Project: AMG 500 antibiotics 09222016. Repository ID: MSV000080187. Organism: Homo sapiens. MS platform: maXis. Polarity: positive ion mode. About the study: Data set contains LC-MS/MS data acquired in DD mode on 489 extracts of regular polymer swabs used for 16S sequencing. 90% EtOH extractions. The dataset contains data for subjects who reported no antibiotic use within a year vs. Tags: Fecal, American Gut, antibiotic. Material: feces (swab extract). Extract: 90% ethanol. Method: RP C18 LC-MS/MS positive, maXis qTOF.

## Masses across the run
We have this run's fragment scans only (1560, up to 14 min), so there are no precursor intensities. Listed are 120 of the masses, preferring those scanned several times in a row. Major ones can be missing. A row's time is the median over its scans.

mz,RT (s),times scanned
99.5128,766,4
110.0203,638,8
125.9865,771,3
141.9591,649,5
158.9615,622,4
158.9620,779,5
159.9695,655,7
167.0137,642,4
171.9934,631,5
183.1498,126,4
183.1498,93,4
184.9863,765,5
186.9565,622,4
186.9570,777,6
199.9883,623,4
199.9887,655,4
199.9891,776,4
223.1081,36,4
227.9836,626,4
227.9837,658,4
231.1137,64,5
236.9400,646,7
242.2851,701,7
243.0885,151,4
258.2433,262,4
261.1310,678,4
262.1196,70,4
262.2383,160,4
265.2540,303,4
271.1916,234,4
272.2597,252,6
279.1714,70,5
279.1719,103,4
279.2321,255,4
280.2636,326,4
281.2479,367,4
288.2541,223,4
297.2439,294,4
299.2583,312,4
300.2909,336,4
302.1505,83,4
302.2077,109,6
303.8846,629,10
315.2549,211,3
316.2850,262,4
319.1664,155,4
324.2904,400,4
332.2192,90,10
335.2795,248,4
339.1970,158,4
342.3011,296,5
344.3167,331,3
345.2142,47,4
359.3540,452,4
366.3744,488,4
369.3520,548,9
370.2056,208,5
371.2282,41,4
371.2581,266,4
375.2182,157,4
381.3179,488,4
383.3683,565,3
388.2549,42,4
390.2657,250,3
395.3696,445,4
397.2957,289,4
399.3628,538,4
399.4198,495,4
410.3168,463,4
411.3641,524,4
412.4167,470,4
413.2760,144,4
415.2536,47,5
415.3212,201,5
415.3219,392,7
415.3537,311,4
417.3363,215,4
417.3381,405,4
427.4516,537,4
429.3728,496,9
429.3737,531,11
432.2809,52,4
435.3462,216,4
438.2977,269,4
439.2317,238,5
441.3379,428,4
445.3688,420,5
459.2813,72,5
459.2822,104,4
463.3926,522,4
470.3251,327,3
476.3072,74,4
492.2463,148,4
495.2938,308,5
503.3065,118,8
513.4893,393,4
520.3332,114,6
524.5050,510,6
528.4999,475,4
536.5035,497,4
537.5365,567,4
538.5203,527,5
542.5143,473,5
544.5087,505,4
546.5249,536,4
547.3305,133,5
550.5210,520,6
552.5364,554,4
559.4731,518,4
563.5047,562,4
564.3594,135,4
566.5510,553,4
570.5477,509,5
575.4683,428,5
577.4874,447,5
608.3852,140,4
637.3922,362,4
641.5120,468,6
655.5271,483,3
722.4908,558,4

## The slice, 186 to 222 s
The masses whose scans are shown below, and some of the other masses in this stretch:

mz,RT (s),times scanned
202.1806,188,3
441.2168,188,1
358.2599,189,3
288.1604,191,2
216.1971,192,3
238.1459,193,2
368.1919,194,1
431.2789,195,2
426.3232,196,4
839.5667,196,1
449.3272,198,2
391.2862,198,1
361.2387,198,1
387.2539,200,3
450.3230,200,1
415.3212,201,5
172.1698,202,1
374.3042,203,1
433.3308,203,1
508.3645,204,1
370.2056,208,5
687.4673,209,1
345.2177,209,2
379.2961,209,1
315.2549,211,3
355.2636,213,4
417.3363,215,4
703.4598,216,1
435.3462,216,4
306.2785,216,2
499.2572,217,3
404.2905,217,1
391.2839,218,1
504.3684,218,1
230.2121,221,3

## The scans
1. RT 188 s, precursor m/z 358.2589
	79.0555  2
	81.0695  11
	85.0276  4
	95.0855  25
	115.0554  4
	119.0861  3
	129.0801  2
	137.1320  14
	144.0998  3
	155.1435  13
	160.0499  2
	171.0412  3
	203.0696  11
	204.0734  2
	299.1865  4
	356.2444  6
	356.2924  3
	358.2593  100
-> Tentative composition C19H36NO5+.
Peak assignments: 79.0555 = C6H7+; 81.0695 = C6H9+; 85.0276 = C4H5O2+; 95.0855 = C7H11+; 115.0554 = C9H7+; 119.0861 = C9H11+; 137.1320 = C10H17+; 155.1435 = C10H19O+; 299.1865 = C16H27O5+ (C3H9N lost); 358.2593 = C19H36NO5+ (precursor)

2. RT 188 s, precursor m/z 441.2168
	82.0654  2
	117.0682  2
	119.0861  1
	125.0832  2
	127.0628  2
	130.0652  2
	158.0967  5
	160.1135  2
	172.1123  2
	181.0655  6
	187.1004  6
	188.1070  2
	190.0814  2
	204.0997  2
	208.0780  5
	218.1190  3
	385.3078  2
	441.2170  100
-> Small ions: 172.1123 C12H14N+, 160.1135 C11H14N+, 158.0967 C11H12N+, 130.0652 C9H8N+, 119.0861 C9H11+, 82.0654 C5H8N+.

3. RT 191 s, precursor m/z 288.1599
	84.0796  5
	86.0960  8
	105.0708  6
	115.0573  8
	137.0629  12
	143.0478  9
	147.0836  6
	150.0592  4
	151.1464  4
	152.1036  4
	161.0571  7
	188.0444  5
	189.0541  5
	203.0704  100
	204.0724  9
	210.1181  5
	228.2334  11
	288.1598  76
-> Ion formula C17H22NO3+; adduct and structure open.
Peak assignments: 84.0796 = C5H10N+; 86.0960 = C5H12N+; 105.0708 = C8H9+; 189.0541 = C11H9O3+ (C6H13N lost); 203.0704 = C12H11O3+ (C5H11N lost); 288.1598 = C17H22NO3+ (precursor)

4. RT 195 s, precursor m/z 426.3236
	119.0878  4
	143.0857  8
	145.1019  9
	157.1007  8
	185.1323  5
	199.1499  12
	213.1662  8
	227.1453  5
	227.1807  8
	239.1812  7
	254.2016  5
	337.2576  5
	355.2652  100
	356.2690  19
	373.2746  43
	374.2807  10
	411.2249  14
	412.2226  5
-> [M+NH4]+ of C24H40O5. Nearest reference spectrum cholic acid, CC(CCC(=O)O)C1CCC2C3C(O)CC4CC(O)CCC4(C)C3CC(O)C12C; the fit is partial, so an isomer is as likely. Belongs to Lipids and lipid-like molecules / Steroids and steroid derivatives.
Peak assignments: 143.0857 = C11H11+; 145.1019 = C11H13+; 157.1007 = C12H13+; 185.1323 = C14H17+; 199.1499 = C15H19+; 227.1807 = C17H23+; 355.2652 = C24H35O2+; 373.2746 = C24H37O3+ (2 H2O + NH3 lost)

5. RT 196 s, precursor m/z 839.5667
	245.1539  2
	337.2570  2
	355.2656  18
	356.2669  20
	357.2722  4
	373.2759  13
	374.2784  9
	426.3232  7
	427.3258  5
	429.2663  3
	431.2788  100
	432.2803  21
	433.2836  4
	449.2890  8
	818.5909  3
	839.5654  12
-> Comes out with scan 4, and the two masses fit one molecule, C24H40O5, as [M+NH4]+ there and [2M+Na]+ here. The ion is then C48H80NaO10+.
Peak assignments: 355.2656 = C24H35O2+; 373.2759 = C24H37O3+; 839.5654 = C48H80NaO10+ (precursor)

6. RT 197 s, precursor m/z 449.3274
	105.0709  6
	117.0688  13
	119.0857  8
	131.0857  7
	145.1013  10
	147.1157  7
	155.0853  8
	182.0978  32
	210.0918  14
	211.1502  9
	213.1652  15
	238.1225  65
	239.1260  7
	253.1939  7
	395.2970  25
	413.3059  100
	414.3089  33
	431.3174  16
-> Likely CC(CCC(=O)OCCCO)C1CCC2C3C(O)CC4CC(O)CCC4(C)C3CC(O)C12C or a close isomer (C27H46O6, [M+H-H2O]+). Class: Steroids and steroid derivatives.
Structure candidates for C27H46O6 [M+H-H2O]+, most likely first: CC(CCC(=O)OCCCO)C1CCC2C3C(O)CC4CC(O)CCC4(C)C3CC(O)C12C 0.09; COCCOC(=O)CCC(C)C1CCC2C3C(O)CC4CC(O)CCC4(C)C3CC(O)C12C 0.04; something else 0.87
Peak assignments: 105.0709 = C8H9+; 117.0688 = C9H9+; 119.0857 = C9H11+; 131.0857 = C10H11+; 145.1013 = C11H13+; 147.1157 = C11H15+; 155.0853 = C12H11+; 213.1652 = C16H21+; 395.2970 = C27H39O2+ (3 H2O lost); 413.3059 = C27H41O3+ (2 H2O lost); 431.3174 = C27H43O4+ (H2O lost)

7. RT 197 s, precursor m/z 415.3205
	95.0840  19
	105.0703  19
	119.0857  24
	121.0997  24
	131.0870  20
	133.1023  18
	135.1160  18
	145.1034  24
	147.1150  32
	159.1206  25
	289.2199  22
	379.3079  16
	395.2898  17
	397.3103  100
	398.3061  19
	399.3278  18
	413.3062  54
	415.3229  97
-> Ion formula C27H43O3+; adduct and structure open.

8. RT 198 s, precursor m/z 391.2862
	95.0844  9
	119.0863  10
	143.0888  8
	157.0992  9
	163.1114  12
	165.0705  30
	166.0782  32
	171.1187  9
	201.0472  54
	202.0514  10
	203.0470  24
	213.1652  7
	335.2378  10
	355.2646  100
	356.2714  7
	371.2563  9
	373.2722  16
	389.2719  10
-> Tentative composition C24H39O4+. A better scan would help confirm this.
Peak assignments: 95.0844 = C7H11+; 119.0863 = C9H11+; 163.1114 = C11H15O+; 165.0705 = C13H9+; 213.1652 = C16H21+; 355.2646 = C24H35O2+ (2 H2O lost); 373.2722 = C24H37O3+ (H2O lost)

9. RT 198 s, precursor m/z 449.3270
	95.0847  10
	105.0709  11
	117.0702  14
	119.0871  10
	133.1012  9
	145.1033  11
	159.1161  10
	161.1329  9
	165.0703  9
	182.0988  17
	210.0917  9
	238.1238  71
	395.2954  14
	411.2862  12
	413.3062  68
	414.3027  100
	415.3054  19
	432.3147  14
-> Ion formula C27H45O5+; adduct and structure open. Much of the strong signal is not assigned to this ion.

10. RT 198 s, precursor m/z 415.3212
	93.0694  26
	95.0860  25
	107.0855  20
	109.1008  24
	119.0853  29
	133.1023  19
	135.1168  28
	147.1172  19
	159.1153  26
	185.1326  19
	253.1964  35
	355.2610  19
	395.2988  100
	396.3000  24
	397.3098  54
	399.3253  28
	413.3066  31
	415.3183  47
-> Ion formula C27H43O3+; adduct and structure open. Class: Steroids and steroid derivatives.
Peak assignments: 93.0694 = C7H9+; 95.0860 = C7H11+; 107.0855 = C8H11+; 109.1008 = C8H13+; 119.0853 = C9H11+; 133.1023 = C10H13+; 135.1168 = C10H15+; 147.1172 = C11H15+; 185.1326 = C14H17+; 253.1964 = C19H25+; 355.2610 = C24H35O2+ (C3H8O lost); 397.3098 = C27H41O2+ (H2O lost); 415.3183 = C27H43O3+ (precursor)

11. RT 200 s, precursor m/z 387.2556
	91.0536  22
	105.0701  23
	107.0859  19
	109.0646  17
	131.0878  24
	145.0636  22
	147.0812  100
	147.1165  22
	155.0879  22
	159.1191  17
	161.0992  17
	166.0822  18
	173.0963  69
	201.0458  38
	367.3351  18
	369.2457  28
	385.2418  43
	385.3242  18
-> Tentative composition C24H35O4+. A better scan would help confirm this.

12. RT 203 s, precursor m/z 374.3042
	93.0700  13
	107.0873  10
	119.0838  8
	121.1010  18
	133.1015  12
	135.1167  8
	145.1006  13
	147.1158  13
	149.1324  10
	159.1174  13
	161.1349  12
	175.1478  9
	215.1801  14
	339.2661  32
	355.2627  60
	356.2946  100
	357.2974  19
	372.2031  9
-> Tentative composition C24H40NO2+.
Structure candidates, most likely first: CC(CCC(N)=O)C1CCC2C3CC=C4CC(O)CCC4(C)C3CCC12C as [M+H]+ 0.10; CC(CCC(N)=O)C1CCC2C3=CCC4CC(O)CCC4(C)C3CCC21C as [M+H]+ 0.04; CC(CCC(=O)O)C1CCC2C3CCC4CC(N)CCC4(C)C3CC(O)C12C as [M+H-H2O]+ 0.03; something else 0.83
Peak assignments: 93.0700 = C7H9+; 121.1010 = C9H13+; 133.1015 = C10H13+; 135.1167 = C10H15+; 145.1006 = C11H13+; 147.1158 = C11H15+; 149.1324 = C11H17+; 159.1174 = C12H15+; 175.1478 = C13H19+; 215.1801 = C16H23+; 339.2661 = C24H35O+ (H2O + NH3 lost); 356.2946 = C24H38NO+ (H2O lost)

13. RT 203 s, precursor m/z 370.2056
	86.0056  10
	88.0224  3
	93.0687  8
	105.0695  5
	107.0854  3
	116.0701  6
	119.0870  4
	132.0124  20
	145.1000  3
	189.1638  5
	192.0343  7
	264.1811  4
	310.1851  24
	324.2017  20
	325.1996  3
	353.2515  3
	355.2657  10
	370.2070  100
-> Tentative composition C19H32NO4S+.
Peak assignments: 86.0056 = C3H4NS+; 88.0224 = C3H6NS+; 93.0687 = C7H9+; 105.0695 = C8H9+; 107.0854 = C8H11+; 116.0701 = C5H10NO2+; 132.0124 = C4H6NO2S+; 145.1000 = C11H13+; 189.1638 = C14H21+; 310.1851 = C17H28NO2S+ (C2H4O2 lost); 324.2017 = C18H30NO2S+ (CH2O2 lost); 370.2070 = C19H32NO4S+ (precursor)

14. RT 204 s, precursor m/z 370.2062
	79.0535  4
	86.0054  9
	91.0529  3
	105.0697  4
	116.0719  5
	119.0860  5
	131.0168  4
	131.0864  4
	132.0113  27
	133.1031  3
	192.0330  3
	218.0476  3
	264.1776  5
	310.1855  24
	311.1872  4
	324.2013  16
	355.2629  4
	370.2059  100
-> Tentative composition C19H32NO4S+.
Peak assignments: 79.0535 = C6H7+; 86.0054 = C3H4NS+; 105.0697 = C8H9+; 116.0719 = C5H10NO2+; 119.0860 = C9H11+; 131.0168 = C5H7O2S+; 131.0864 = C10H11+; 132.0113 = C4H6NO2S+; 192.0330 = C6H10NO4S+; 218.0476 = C8H12NO4S+; 264.1776 = C16H26NS+; 310.1855 = C17H28NO2S+ (C2H4O2 lost); 324.2013 = C18H30NO2S+ (CH2O2 lost); 370.2059 = C19H32NO4S+ (precursor)

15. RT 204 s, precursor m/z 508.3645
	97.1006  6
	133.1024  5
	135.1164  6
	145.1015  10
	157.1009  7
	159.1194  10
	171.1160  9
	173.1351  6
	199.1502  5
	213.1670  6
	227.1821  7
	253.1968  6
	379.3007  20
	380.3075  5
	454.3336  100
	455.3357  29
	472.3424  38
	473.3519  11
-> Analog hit: trihydroxycholestanoic acid | CC(CCCC(C)C1CCC2C3C(O)CC4CC(O)CCC4(C)C3CC(O)C12C)C(=O)O | [M+H]+ | delta +57.0215 | +C2H3NO. Ion C29H50NO6+, neutral C29H49NO6. The formula is firmer than the structure.
Peak assignments: 97.1006 = C7H13+; 133.1024 = C10H13+; 135.1164 = C10H15+; 145.1015 = C11H13+; 157.1009 = C12H13+; 171.1160 = C13H15+; 253.1968 = C19H25+; 379.3007 = C27H39O+; 454.3336 = C29H44NO3+ (3 H2O lost); 472.3424 = C29H46NO4+ (2 H2O lost)

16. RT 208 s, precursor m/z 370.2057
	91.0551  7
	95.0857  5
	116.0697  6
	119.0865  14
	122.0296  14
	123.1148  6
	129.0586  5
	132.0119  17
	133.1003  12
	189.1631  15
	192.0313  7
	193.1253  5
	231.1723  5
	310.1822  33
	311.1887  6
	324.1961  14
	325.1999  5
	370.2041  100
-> Ion C19H32NO4S+, likely [M+H]+ of C19H31NO4S; structure open.
Peak assignments: 91.0551 = C7H7+; 95.0857 = C7H11+; 116.0697 = C5H10NO2+; 119.0865 = C9H11+; 132.0119 = C4H6NO2S+; 133.1003 = C10H13+; 189.1631 = C14H21+; 192.0313 = C6H10NO4S+; 193.1253 = C9H21O2S+; 310.1822 = C17H28NO2S+ (C2H4O2 lost); 370.2041 = C19H32NO4S+ (precursor)

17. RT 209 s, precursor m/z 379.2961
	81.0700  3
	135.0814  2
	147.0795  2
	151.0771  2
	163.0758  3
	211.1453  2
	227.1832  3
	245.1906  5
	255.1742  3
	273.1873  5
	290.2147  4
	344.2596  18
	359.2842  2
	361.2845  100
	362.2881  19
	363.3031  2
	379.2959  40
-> Ion C22H39N2O3+, likely [M+H]+ of C22H38N2O3; structure open.
Peak assignments: 245.1906 = C17H25O+; 344.2596 = C22H34NO2+ (H2O + NH3 lost); 361.2845 = C22H37N2O2+ (H2O lost); 379.2959 = C22H39N2O3+ (precursor)

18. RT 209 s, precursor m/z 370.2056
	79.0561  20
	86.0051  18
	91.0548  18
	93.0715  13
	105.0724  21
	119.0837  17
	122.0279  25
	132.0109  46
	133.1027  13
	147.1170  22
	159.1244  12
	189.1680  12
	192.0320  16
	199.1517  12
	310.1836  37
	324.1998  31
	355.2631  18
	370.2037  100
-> Tentative composition C19H32NO4S+.
Peak assignments: 86.0051 = C3H4NS+; 91.0548 = C7H7+; 105.0724 = C5H13S+; 122.0279 = C3H8NO2S+; 132.0109 = C4H6NO2S+; 147.1170 = C11H15+; 189.1680 = C11H25S+; 192.0320 = C6H10NO4S+; 199.1517 = C12H23S+; 310.1836 = C17H28NO2S+ (C2H4O2 lost); 324.1998 = C18H30NO2S+ (CH2O2 lost); 370.2037 = C19H32NO4S+ (precursor)

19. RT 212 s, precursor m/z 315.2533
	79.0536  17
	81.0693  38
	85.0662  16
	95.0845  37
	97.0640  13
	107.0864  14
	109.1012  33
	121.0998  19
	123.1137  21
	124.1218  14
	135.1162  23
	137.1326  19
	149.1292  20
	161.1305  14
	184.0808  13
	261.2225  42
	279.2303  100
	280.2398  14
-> Ion C18H35O4+, likely [M+H]+ of C18H34O4; structure open.
Structure candidates for C18H34O4 [M+H]+, most likely first: 18-hydroxy-(9,10)-epoxy-octadecanoate, O=C(O)CCCCCCCC1OC1CCCCCCCCO 0.10; something else 0.90
Peak assignments: 79.0536 = C6H7+; 81.0693 = C6H9+; 85.0662 = C5H9O+; 95.0845 = C7H11+; 97.0640 = C6H9O+; 107.0864 = C8H11+; 109.1012 = C8H13+; 135.1162 = C10H15+; 137.1326 = C10H17+; 261.2225 = C18H29O+ (3 H2O lost); 279.2303 = C18H31O2+ (2 H2O lost)

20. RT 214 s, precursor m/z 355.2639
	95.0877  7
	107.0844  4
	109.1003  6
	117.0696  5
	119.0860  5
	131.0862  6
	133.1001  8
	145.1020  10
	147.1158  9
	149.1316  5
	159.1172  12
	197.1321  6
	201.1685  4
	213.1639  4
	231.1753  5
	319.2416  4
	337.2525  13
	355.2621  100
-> Ion formula C24H35O2+; adduct and structure open.
Peak assignments: 107.0844 = C8H11+; 109.1003 = C8H13+; 117.0696 = C9H9+; 119.0860 = C9H11+; 131.0862 = C10H11+; 133.1001 = C10H13+; 145.1020 = C11H13+; 147.1158 = C11H15+; 149.1316 = C11H17+; 159.1172 = C12H15+; 197.1321 = C15H17+; 213.1639 = C16H21+; 231.1753 = C16H23O+; 319.2416 = C24H31+ (2 H2O lost); 337.2525 = C24H33O+ (H2O lost); 355.2621 = C24H35O2+ (precursor)

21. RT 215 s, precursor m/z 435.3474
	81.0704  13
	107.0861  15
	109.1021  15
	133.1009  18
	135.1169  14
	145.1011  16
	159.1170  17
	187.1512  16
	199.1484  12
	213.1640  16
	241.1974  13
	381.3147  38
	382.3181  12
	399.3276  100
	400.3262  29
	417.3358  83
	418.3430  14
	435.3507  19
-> Ion formula C27H47O4+; adduct and structure open. Class: Steroids and steroid derivatives.
Peak assignments: 81.0704 = C6H9+; 107.0861 = C8H11+; 109.1021 = C8H13+; 133.1009 = C10H13+; 135.1169 = C10H15+; 145.1011 = C11H13+; 159.1170 = C12H15+; 199.1484 = C15H19+; 213.1640 = C16H21+; 381.3147 = C27H41O+ (3 H2O lost); 399.3276 = C27H43O2+ (2 H2O lost); 417.3358 = C27H45O3+ (H2O lost); 435.3507 = C27H47O4+ (precursor)

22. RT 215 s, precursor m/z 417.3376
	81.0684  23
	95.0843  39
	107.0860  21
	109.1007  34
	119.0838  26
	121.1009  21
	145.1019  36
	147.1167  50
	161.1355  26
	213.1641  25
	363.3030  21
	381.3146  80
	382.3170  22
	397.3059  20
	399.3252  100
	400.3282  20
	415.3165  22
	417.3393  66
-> Ion formula C27H45O3+; adduct and structure open. Class: Steroids and steroid derivatives.
Peak assignments: 107.0860 = C8H11+; 109.1007 = C8H13+; 121.1009 = C9H13+; 145.1019 = C11H13+; 147.1167 = C11H15+; 213.1641 = C16H21+; 363.3030 = C27H39+ (3 H2O lost); 381.3146 = C27H41O+ (2 H2O lost); 399.3252 = C27H43O2+ (H2O lost); 417.3393 = C27H45O3+ (precursor)

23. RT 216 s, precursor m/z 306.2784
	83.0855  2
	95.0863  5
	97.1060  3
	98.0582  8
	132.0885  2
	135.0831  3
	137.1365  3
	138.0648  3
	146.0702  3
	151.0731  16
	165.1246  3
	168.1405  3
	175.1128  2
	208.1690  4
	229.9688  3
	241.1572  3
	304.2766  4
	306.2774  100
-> Small ions: 95.0863 C7H11+, 83.0855 C6H11+.

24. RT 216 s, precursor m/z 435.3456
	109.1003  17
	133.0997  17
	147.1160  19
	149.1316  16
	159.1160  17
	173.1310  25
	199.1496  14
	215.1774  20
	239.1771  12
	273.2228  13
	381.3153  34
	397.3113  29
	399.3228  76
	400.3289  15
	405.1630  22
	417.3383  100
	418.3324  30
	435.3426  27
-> Tentative composition C27H47O4+. A better scan would help confirm this.

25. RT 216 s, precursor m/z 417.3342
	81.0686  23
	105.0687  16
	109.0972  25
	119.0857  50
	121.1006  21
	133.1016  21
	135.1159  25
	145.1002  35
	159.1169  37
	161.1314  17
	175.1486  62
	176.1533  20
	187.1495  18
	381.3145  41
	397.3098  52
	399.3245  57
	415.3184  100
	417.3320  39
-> Tentative composition C27H45O3+. Class: Steroids and steroid derivatives.
Structure candidates for C27H44O3 [M+H]+, most likely first: Calcitriol, C=C1C(=CC=C2CCCC3(C)C2CCC3C(C)CCCC(C)(C)O)CC(O)CC1O 0.11; Secalciferol, C=C1CCC(O)CC1=CC=C1CCCC2(C)C1CCC2C(C)CCC(O)C(C)(C)O 0.08; Tacalcitol, C=C1C(=CC=C2CCCC3(C)C2CCC3C(C)CCC(O)C(C)C)CC(O)CC1O 0.04; something else 0.77
Peak assignments: 105.0687 = C8H9+; 119.0857 = C9H11+; 121.1006 = C9H13+; 133.1016 = C10H13+; 135.1159 = C10H15+; 145.1002 = C11H13+; 159.1169 = C12H15+; 161.1314 = C12H17+; 175.1486 = C13H19+; 187.1495 = C14H19+; 381.3145 = C27H41O+ (2 H2O lost); 399.3245 = C27H43O2+ (H2O lost); 417.3320 = C27H45O3+ (precursor)

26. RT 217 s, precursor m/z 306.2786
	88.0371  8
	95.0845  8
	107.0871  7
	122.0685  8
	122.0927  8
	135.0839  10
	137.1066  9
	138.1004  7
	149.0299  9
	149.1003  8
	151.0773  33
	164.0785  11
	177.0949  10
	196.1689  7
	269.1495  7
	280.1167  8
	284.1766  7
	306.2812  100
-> No confident match or formula.

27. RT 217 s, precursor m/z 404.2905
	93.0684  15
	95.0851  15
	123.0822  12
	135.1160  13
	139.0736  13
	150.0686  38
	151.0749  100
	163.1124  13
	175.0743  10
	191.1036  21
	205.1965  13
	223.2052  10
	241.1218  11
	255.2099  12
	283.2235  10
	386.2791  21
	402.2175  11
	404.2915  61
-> Tentative composition C23H38N3O3+.
Peak assignments: 95.0851 = C7H11+; 135.1160 = C10H15+; 151.0749 = C9H11O2+; 163.1124 = C11H15O+; 205.1965 = C15H25+; 223.2052 = C15H27O+; 255.2099 = C19H27+; 386.2791 = C23H36N3O2+ (H2O lost); 404.2915 = C23H38N3O3+ (precursor)

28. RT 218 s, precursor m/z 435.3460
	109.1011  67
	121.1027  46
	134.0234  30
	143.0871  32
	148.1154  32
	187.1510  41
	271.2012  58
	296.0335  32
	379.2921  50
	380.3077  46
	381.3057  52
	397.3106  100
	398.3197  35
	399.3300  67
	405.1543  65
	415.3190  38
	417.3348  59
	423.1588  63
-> Ion formula C27H47O4+; adduct and structure open. Much of the strong signal is not assigned to this ion.

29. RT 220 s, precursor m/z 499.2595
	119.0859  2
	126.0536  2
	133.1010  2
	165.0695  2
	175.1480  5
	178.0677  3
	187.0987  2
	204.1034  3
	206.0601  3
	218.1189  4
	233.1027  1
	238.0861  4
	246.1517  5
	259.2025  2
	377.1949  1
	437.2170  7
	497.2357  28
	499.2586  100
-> Small ions: 133.1010 C10H13+, 119.0859 C9H11+.

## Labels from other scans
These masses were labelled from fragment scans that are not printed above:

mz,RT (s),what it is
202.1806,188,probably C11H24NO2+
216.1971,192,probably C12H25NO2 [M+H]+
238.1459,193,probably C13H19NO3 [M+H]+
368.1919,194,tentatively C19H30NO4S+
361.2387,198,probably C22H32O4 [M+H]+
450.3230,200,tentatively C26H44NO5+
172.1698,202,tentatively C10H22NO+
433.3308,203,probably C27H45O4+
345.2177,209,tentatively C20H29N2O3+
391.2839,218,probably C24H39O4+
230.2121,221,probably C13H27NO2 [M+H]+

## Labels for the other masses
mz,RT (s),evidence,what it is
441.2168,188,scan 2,no label
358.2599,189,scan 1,tentatively C19H36NO5+
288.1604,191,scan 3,C17H22NO3+
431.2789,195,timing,probably [M+Na]+ of the molecule that gives 426.3232 (tentatively cholic acid or an isomer)
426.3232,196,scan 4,"tentatively cholic acid or an isomer, C24H40O5 [M+NH4]+"
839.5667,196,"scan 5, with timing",probably [2M+Na]+ of the molecule that gives 426.3232 (tentatively cholic acid or an isomer)
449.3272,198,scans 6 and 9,"likely CC(CCC(=O)OCCCO)C1CCC2C3C(O)CC4CC(O)CCC4(C)C3CC(O)C12C or an isomer, C27H46O6 [M+H-H2O]+"
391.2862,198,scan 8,tentatively C24H39O4+
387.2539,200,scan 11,tentatively C24H35O4+
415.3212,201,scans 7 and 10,probably C27H43O3+
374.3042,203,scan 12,tentatively C24H40NO2+
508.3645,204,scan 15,probably C29H49NO6 [M+H]+
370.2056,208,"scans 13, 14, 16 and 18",probably C19H31NO4S [M+H]+
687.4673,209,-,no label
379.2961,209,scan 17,probably C22H38N2O3 [M+H]+
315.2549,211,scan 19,probably C18H34O4 [M+H]+
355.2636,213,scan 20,C24H35O2+
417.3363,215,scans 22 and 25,C27H45O3+
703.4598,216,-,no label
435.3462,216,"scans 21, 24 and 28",C27H47O4+
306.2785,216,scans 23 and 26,no label
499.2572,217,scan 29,no label
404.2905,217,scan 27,tentatively C23H38N3O3+
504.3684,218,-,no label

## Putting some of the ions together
- At 196 s, 3 masses probably come from one molecule, tentatively cholic acid or an isomer (C24H40O5): 426.3232 [M+NH4]+, 431.2789 [M+Na]+ and 839.5667 [2M+Na]+.